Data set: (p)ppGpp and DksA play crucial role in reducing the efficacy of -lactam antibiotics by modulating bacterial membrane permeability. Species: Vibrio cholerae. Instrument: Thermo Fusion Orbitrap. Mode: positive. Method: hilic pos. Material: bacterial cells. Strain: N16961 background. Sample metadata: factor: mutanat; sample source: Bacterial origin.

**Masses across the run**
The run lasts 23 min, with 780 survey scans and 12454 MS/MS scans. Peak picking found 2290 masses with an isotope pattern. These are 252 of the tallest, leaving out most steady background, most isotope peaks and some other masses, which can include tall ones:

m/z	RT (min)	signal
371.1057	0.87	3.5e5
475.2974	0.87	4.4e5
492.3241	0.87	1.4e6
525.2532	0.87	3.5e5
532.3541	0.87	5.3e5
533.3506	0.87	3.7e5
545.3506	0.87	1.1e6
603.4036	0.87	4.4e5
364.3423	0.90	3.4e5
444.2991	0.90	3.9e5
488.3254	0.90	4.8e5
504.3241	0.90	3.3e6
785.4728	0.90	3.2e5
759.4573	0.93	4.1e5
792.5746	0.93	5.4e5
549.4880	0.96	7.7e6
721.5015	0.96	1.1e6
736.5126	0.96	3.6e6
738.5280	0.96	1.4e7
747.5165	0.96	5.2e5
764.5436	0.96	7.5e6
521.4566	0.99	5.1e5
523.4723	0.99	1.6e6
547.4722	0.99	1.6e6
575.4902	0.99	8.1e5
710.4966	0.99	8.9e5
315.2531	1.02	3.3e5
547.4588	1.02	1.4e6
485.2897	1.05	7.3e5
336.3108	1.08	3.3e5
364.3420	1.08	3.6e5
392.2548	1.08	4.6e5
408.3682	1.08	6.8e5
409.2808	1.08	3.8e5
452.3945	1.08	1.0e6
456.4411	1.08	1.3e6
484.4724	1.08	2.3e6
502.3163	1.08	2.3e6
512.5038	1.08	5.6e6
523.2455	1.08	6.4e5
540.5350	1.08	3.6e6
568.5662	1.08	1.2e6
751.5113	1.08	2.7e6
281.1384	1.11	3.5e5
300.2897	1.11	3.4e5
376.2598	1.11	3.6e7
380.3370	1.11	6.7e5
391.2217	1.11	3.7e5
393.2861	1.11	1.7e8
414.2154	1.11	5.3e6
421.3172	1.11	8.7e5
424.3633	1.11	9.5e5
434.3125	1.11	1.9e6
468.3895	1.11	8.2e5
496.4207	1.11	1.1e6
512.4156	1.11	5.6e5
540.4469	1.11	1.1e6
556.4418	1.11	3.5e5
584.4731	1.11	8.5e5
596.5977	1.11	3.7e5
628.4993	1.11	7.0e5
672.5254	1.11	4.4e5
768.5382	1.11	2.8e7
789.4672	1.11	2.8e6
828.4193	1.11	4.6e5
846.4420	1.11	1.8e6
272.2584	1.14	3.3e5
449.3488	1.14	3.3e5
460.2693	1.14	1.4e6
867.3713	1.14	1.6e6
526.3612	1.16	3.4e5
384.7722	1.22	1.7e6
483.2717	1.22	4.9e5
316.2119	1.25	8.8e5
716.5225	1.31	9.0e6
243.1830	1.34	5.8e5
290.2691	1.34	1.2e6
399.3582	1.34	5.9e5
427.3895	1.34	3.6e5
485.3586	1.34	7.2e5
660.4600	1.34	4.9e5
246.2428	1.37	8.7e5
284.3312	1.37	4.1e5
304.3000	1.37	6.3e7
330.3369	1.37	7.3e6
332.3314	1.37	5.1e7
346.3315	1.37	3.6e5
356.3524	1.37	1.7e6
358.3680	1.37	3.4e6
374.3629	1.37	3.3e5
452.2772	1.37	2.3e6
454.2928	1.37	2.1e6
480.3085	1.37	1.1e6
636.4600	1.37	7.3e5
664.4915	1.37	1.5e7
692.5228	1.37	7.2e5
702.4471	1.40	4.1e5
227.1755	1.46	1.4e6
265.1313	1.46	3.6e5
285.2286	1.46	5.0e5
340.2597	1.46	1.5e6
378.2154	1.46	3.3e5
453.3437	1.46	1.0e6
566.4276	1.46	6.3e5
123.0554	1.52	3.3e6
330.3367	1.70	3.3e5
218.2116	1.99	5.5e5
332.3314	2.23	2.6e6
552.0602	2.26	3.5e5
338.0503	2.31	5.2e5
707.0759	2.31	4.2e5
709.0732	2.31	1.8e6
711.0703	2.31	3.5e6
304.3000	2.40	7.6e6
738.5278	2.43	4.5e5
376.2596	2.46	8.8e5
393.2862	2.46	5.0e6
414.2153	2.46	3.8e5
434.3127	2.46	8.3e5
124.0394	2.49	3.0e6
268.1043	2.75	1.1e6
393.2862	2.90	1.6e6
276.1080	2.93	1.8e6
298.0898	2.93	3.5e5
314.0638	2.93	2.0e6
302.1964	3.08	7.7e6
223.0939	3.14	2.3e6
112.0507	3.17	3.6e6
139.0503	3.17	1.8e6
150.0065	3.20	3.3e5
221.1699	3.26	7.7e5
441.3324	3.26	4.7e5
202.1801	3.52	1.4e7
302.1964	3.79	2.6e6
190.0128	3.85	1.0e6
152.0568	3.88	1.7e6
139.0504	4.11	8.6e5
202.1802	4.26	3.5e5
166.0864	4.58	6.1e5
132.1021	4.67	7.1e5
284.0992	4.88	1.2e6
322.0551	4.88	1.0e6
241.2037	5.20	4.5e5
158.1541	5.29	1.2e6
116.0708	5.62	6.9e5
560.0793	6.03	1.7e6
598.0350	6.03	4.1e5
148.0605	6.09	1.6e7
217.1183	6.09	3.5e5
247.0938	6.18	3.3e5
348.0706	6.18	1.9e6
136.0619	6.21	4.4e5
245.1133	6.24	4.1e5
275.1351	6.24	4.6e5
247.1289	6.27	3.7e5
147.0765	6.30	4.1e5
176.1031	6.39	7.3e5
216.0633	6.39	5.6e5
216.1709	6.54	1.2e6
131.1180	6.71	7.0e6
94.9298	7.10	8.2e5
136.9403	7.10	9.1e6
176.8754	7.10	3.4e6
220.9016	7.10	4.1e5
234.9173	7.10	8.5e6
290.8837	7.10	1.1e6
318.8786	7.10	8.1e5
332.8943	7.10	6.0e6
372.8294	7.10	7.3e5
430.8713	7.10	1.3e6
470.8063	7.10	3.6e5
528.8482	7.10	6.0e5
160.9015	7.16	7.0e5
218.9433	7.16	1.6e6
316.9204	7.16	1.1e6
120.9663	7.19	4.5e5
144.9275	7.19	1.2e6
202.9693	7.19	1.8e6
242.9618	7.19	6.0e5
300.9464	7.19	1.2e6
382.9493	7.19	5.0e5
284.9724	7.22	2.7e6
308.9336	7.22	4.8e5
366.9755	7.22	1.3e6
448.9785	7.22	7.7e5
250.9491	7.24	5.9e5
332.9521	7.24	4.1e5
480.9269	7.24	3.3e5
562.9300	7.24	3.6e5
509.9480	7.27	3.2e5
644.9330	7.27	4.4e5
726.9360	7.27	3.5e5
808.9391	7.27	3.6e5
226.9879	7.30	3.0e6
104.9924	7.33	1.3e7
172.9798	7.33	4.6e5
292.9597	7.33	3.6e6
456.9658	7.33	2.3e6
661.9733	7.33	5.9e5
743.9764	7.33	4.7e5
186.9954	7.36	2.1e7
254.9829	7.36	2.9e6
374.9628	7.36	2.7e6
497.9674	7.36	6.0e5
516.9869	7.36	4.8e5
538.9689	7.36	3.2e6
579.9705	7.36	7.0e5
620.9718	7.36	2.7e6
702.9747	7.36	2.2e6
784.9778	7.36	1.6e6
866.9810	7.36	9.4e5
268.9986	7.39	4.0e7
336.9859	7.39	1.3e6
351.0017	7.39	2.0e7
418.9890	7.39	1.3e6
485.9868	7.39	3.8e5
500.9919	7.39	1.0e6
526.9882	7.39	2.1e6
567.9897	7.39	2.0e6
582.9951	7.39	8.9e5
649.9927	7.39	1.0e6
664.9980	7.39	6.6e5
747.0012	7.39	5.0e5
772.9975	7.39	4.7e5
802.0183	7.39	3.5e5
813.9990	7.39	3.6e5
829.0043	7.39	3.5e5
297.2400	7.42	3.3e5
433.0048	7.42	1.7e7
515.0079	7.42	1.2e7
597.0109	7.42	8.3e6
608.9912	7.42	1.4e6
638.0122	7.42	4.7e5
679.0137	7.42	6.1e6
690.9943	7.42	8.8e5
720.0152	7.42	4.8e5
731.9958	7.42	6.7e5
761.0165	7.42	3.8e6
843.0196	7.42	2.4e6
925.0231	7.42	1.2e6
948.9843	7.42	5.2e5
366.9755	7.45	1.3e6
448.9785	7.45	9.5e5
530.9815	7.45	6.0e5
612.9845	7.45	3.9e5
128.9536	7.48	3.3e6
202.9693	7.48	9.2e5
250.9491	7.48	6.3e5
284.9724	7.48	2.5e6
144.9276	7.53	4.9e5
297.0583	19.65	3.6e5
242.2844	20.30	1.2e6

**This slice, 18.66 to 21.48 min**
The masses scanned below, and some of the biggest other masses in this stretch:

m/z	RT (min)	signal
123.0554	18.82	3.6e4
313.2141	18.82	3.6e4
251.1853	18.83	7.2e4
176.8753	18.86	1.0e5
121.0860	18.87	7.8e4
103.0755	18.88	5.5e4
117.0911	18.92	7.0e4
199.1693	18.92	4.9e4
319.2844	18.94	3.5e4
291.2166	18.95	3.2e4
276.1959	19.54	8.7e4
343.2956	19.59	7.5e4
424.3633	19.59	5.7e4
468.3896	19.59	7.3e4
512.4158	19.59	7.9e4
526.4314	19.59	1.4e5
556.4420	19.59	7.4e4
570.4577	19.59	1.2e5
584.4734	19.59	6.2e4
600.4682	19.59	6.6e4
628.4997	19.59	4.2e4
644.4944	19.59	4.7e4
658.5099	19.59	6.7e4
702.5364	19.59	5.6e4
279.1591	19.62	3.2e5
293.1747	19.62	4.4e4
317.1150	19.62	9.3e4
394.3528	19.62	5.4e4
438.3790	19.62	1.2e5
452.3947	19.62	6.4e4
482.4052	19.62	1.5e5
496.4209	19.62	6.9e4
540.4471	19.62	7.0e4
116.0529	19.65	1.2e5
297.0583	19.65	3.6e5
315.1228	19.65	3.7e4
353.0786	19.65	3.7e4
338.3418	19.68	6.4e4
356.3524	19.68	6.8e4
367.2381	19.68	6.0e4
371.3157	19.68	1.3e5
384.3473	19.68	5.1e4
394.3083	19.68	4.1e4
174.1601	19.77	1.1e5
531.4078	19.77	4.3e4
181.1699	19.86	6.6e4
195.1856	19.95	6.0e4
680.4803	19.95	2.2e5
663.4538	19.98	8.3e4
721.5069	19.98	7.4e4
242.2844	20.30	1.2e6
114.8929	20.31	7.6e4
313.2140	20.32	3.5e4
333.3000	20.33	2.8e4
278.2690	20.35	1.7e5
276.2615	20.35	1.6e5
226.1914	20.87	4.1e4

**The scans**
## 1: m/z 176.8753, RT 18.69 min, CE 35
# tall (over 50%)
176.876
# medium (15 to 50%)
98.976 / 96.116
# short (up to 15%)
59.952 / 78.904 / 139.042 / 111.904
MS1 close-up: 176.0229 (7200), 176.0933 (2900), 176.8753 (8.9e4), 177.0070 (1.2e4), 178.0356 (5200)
Likely inorganic or metal-containing ion. Estimated probability 0.65.

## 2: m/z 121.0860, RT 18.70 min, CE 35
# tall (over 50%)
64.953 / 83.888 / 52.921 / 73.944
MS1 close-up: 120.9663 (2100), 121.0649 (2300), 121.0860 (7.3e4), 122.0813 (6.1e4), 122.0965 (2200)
Ion formula probably C5H13O3+. Much of the strong signal is not assigned to this ion.

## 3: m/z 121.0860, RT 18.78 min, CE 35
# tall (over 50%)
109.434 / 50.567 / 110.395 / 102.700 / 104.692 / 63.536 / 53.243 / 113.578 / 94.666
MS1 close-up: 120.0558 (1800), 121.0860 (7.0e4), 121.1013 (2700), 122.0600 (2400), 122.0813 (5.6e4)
Ion formula probably C5H13O3+. This scan alone may not settle the call. Much of the strong signal is not assigned to this ion.

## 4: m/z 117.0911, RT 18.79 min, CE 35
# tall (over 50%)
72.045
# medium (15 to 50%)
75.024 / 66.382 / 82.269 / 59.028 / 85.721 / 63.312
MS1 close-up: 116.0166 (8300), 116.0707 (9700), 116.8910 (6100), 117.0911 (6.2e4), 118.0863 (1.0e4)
Ion C6H13O2+, likely [M+H]+ of C6H12O2; structure open. Much of the strong signal is not assigned to this ion.

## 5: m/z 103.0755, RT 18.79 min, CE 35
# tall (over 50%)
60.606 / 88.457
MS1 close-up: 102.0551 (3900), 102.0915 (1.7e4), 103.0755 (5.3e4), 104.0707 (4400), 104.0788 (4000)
The ion is C5H11O2+. This scan alone may not settle the call. Much of the strong signal is not assigned to this ion.

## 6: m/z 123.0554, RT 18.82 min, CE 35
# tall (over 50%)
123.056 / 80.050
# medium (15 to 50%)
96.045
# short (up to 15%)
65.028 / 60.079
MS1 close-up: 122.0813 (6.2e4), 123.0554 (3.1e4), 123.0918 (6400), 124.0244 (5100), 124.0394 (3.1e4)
Tentatively Isonicotinamide, NC(=O)c1ccncc1 or a related isomer (C6H6N2O, [M+H]+). Estimated probability 0.53.
Assigned peaks: 80.050 C5H6N+ | 96.045 C5H6NO+ | 123.056 C6H7N2O+ precursor

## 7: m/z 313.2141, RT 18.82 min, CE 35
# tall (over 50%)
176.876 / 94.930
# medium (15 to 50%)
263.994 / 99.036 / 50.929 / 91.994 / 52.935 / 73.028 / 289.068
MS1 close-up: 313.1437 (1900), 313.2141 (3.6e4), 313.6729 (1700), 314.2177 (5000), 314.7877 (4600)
The ion is C16H34KO3+. This ion alone may not settle the call. Much of the strong signal is not assigned to this ion.

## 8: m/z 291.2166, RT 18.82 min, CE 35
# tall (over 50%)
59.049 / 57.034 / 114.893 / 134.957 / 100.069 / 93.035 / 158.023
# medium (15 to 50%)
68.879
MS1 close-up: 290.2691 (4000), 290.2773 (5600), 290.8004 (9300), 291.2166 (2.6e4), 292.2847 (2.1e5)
Ion formula probably C15H31O5+. Much of the strong signal is not assigned to this ion.

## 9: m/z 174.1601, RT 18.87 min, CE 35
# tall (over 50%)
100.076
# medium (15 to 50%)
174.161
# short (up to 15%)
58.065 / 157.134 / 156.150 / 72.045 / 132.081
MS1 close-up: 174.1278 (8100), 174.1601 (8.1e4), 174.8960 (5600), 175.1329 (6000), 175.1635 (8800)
Tentatively N-[3-(3-aminopropylamino)propyl]acetamide, CC(=O)NCCCNCCCN (C8H19N3O, [M+H]+). Estimated probability 0.52. Likely class: Carboxylic acids and derivatives.
Assigned peaks: 58.065 C3H8N+ | 72.045 C3H6NO+ | 100.076 C5H10NO+ | 156.150 C8H18N3+ | 157.134 C8H17N2O+ | 174.161 C8H20N3O+ precursor
Ranked candidates for C8H19N3O [M+H]+: N-[3-(3-aminopropylamino)propyl]acetamide, CC(=O)NCCCNCCCN: 0.52 | not listed: 0.48

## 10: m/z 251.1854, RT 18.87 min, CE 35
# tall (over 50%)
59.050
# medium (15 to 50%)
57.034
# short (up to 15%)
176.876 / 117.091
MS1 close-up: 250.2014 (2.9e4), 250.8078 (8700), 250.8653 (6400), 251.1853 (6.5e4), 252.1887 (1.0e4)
Tentatively Tetrapropylene glycol, CC(O)COC(C)COC(C)COC(C)CO (C12H26O5, [M+H]+). Estimated probability 0.53. Likely class: Organooxygen compounds.
Assigned peaks: 57.034 C3H5O+ | 59.050 C3H7O+ | 117.091 C6H13O2+
Ranked candidates for C12H26O5 [M+H]+: Tetrapropylene glycol, CC(O)COC(C)COC(C)COC(C)CO: 0.53 | CC(O)COC(C)COCC(C)OCC(C)O: 0.06 | 1-[2-[2-(2-hydroxypropoxy)propoxy]propoxy]propan-2-ol, CC(O)COCC(C)OCC(C)OCC(C)O: 0.05 | CC(O)COCC(C)OC(C)COCC(C)O: 0.05 | 3-[3-[3-(3-hydroxypropoxy)propoxy]propoxy]propan-1-ol, OCCCOCCCOCCCOCCCO: 0.05 | not listed: 0.26

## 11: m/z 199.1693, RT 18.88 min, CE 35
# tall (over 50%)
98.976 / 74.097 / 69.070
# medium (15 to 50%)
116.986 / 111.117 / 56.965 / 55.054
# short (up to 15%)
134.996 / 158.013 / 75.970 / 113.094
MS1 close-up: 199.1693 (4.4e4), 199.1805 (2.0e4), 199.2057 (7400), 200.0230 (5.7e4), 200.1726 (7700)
Ion formula probably C12H23O2+. Much of the strong signal is not assigned to this ion.

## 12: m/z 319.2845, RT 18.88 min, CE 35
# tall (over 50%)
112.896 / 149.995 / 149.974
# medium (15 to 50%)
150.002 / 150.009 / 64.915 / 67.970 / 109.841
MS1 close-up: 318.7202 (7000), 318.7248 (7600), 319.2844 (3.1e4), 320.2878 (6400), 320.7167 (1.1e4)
Ion formula probably C18H39O4+. This ion alone may not settle the call. Much of the strong signal is not assigned to this ion.

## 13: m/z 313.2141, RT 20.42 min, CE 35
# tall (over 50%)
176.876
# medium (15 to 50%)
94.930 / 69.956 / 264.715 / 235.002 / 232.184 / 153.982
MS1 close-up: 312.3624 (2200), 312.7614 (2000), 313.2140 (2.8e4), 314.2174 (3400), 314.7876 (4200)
The ion is C16H34KO3+. This ion alone may not settle the call. Much of the strong signal is not assigned to this ion.

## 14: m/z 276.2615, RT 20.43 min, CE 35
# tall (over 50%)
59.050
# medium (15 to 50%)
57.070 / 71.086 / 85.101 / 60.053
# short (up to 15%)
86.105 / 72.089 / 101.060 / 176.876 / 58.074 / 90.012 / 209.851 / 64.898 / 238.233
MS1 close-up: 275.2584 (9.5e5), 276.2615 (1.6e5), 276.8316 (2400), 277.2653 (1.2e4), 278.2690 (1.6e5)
Ion C16H35O3+, likely [M+H]+ of C16H34O3; structure open. The selected precursor is its M+1 isotope peak. Estimated probability 0.91.

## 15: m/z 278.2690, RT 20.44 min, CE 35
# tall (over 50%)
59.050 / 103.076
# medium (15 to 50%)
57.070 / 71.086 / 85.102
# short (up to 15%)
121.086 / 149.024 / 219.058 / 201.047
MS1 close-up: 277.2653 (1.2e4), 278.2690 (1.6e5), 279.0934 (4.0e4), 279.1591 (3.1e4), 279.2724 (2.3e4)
Tentatively 1-[2-(2-methoxyethoxy)ethoxy]decane, CCCCCCCCCCOCCOCCOC or a related isomer (C15H32O3, [M+NH4]+). Estimated probability 0.52. Likely class: Organooxygen compounds.
Assigned peaks: 57.070 C4H9+ | 59.050 C3H7O+ | 71.086 C5H11+ | 85.102 C6H13+ | 103.076 C5H11O2+ | 121.086 C5H13O3+

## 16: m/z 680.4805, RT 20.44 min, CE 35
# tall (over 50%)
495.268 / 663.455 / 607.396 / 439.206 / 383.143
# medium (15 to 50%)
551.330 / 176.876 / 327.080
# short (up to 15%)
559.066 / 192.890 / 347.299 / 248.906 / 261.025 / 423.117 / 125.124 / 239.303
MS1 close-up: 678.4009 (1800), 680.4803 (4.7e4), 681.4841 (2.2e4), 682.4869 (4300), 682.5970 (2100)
Likely Tris(2,4-di-tert-butylphenyl)phosphate, CC(C)(C)c1ccc(OP(=O)(Oc2ccc(C(C)(C)C)cc2C(C)(C)C)Oc2ccc(C(C)(C)C)cc2C(C)(C)C)c(C(C)(C)C)c1 (C42H63O4P, [M+NH4]+). Estimated probability 0.82.
Assigned peaks: 327.080 C18H16O4P+ | 383.143 C22H24O4P+ | 439.206 C26H32O4P+ | 495.268 C30H40O4P+ | 551.330 C34H48O4P+ | 607.396 C38H56O4P+ | 663.455 C42H64O4P+
Ranked candidates for C42H63O4P [M+NH4]+: Tris(2,4-di-tert-butylphenyl)phosphate, CC(C)(C)c1ccc(OP(=O)(Oc2ccc(C(C)(C)C)cc2C(C)(C)C)Oc2ccc(C(C)(C)C)cc2C(C)(C)C)c(C(C)(C)C)c1: 0.82 | not listed: 0.18

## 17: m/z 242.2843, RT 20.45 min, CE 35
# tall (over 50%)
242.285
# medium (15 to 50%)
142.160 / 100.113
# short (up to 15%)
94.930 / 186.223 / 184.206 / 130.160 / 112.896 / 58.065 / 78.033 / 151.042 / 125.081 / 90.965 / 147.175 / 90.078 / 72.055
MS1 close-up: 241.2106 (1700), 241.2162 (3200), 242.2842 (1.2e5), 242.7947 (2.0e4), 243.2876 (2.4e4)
Likely Tetrabutylammonium, CCCC[N+](CCCC)(CCCC)CCCC (C16H36N, [M]+). Estimated probability 0.87. Likely class: Organonitrogen compounds.
Assigned peaks: 58.065 C3H8N+ | 100.113 C6H14N+ | 130.160 C8H20N+ | 142.160 C9H20N+ | 184.206 C12H26N+ | 186.223 C12H28N+ | 242.285 C16H36N+ precursor
Ranked candidates for C16H36N [M]+: Tetrabutylammonium, CCCC[N+](CCCC)(CCCC)CCCC: 0.87 | not listed: 0.13

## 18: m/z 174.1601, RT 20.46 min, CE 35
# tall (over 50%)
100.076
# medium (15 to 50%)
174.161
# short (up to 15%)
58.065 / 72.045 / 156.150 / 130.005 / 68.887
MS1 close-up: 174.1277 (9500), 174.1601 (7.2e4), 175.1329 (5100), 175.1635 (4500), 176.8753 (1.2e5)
Tentatively N-[3-(3-aminopropylamino)propyl]acetamide, CC(=O)NCCCNCCCN (C8H19N3O, [M+H]+). Estimated probability 0.51.
Assigned peaks: 58.065 C3H8N+ | 72.045 C3H6NO+ | 100.076 C5H10NO+ | 156.150 C8H18N3+ | 174.161 C8H20N3O+ precursor
Ranked candidates for C8H19N3O [M+H]+: N-[3-(3-aminopropylamino)propyl]acetamide, CC(=O)NCCCNCCCN: 0.51 | not listed: 0.49

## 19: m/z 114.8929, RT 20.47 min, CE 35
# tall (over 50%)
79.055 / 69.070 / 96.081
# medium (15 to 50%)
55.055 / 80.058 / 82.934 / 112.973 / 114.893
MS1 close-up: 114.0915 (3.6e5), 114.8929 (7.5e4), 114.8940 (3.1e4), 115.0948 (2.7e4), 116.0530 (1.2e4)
No annotation.

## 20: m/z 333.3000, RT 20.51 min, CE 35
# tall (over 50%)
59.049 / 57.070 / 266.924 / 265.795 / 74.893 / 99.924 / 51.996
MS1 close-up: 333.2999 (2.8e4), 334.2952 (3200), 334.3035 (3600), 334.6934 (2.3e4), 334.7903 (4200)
The ion is C19H41O4+. This scan alone may not settle the call. Much of the strong signal is not assigned to this ion.

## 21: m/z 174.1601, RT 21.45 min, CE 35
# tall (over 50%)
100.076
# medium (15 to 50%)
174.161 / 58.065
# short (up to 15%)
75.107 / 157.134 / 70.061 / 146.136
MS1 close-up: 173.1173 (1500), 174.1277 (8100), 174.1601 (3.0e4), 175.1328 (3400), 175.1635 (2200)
Ion C8H20N3O+, likely [M+H]+ of C8H19N3O; structure open. Estimated probability 0.96. Likely class: Carboxylic acids and derivatives.
Assigned peaks: 58.065 C3H8N+ | 100.076 C5H10NO+ | 157.134 C8H17N2O+ | 174.161 C8H20N3O+ precursor
Ranked candidates for C8H19N3O [M+H]+: N-[3-(3-aminopropylamino)propyl]acetamide, CC(=O)NCCCNCCCN: 0.62 | not listed: 0.38

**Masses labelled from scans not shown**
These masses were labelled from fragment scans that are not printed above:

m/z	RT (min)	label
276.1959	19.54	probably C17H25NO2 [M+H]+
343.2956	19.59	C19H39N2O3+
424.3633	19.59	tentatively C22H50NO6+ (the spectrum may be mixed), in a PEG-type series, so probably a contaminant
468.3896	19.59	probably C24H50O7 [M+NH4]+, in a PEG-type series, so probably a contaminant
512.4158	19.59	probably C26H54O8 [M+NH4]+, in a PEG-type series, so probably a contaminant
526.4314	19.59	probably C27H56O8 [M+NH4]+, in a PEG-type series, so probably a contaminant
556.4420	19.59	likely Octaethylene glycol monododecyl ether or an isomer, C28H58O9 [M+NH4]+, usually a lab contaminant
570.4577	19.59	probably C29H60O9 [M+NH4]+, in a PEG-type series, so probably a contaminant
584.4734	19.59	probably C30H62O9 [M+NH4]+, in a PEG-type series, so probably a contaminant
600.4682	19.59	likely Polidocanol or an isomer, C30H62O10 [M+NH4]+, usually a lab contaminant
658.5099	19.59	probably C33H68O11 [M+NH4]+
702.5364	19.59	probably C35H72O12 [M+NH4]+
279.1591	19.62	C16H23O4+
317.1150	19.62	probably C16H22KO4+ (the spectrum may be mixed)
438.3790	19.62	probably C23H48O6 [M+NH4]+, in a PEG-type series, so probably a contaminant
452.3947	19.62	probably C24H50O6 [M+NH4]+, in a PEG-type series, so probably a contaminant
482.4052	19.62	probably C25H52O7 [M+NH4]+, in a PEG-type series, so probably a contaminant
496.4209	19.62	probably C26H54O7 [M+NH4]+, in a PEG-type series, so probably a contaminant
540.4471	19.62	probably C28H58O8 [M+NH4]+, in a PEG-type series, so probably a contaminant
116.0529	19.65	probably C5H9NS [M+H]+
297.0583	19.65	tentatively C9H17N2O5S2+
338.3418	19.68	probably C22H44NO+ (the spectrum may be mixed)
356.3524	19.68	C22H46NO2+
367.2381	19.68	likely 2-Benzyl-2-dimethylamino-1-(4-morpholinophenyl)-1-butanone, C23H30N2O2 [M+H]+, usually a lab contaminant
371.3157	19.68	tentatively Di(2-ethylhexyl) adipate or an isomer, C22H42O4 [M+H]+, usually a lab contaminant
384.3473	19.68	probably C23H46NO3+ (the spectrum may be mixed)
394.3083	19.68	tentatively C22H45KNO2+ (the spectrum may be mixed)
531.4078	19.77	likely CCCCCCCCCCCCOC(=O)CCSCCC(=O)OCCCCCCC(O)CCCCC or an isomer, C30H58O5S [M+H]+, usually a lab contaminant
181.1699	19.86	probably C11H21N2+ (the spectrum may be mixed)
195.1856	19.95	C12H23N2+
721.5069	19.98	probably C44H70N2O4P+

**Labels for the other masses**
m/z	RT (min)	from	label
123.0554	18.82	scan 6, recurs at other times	tentatively Isonicotinamide or an isomer, C6H6N2O [M+H]+ (perhaps background, or a peak's tail)
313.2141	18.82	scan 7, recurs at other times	probably C16H34KO3+ (the spectrum may be mixed) (perhaps background, or a peak's tail)
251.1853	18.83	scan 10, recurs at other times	tentatively Tetrapropylene glycol, C12H26O5 [M+H]+, usually a lab contaminant (perhaps background, or a peak's tail)
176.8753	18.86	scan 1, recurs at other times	probably an inorganic or metal-containing ion (perhaps background, or a peak's tail)
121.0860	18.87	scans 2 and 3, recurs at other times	tentatively C5H13O3+ (the spectrum may be mixed) (perhaps background, or a peak's tail)
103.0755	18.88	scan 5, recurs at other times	probably C5H11O2+ (the spectrum may be mixed) (perhaps background, or a peak's tail)
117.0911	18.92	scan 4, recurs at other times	probably C6H12O2 [M+H]+ (the spectrum may be mixed) (perhaps background, or a peak's tail)
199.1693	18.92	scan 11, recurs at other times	tentatively C12H23O2+ (the spectrum may be mixed) (perhaps background, or a peak's tail)
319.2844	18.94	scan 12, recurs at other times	tentatively C18H39O4+ (the spectrum may be mixed) (perhaps background, or a peak's tail)
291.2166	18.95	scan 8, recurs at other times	tentatively C15H31O5+ (the spectrum may be mixed) (perhaps background, or a peak's tail)
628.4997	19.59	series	probably an ethoxylated polymer, in a series 44.026 Da apart in neutral mass
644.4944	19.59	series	probably an ethoxylated polymer, in a series 44.026 Da apart in neutral mass
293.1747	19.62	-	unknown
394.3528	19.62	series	probably an ethoxylated polymer, in a series 44.026 Da apart in neutral mass
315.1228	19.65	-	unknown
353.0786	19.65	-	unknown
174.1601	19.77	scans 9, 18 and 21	tentatively N-[3-(3-aminopropylamino)propyl]acetamide, C8H19N3O [M+H]+
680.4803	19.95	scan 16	likely Tris(2,4-di-tert-butylphenyl)phosphate, C42H63O4P [M+NH4]+, usually a lab contaminant
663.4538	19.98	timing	probably [M+H]+ of the molecule that gives 680.4803 (likely Tris(2,4-di-tert-butylphenyl)phosphate), usually a lab contaminant
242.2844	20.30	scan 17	likely Tetrabutylammonium, C16H36N [M]+, usually a lab contaminant
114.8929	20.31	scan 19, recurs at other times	unknown (perhaps background, or a peak's tail)
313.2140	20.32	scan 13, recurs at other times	probably C16H34KO3+ (the spectrum may be mixed) (perhaps background, or a peak's tail)
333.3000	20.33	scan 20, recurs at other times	probably C19H41O4+ (the spectrum may be mixed) (perhaps background, or a peak's tail)
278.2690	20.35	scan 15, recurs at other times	tentatively 1-[2-(2-methoxyethoxy)ethoxy]decane or an isomer, C15H32O3 [M+NH4]+, usually a lab contaminant (perhaps background, or a peak's tail)
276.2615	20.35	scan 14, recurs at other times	perhaps an isotope peak of C16H35O3+ (perhaps background, or a peak's tail)
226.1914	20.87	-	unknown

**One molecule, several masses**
- At 19.95 min, 2 masses probably come from one molecule, likely Tris(2,4-di-tert-butylphenyl)phosphate (C42H63O4P), usually a lab contaminant: 680.4803 [M+NH4]+ and 663.4538 [M+H]+.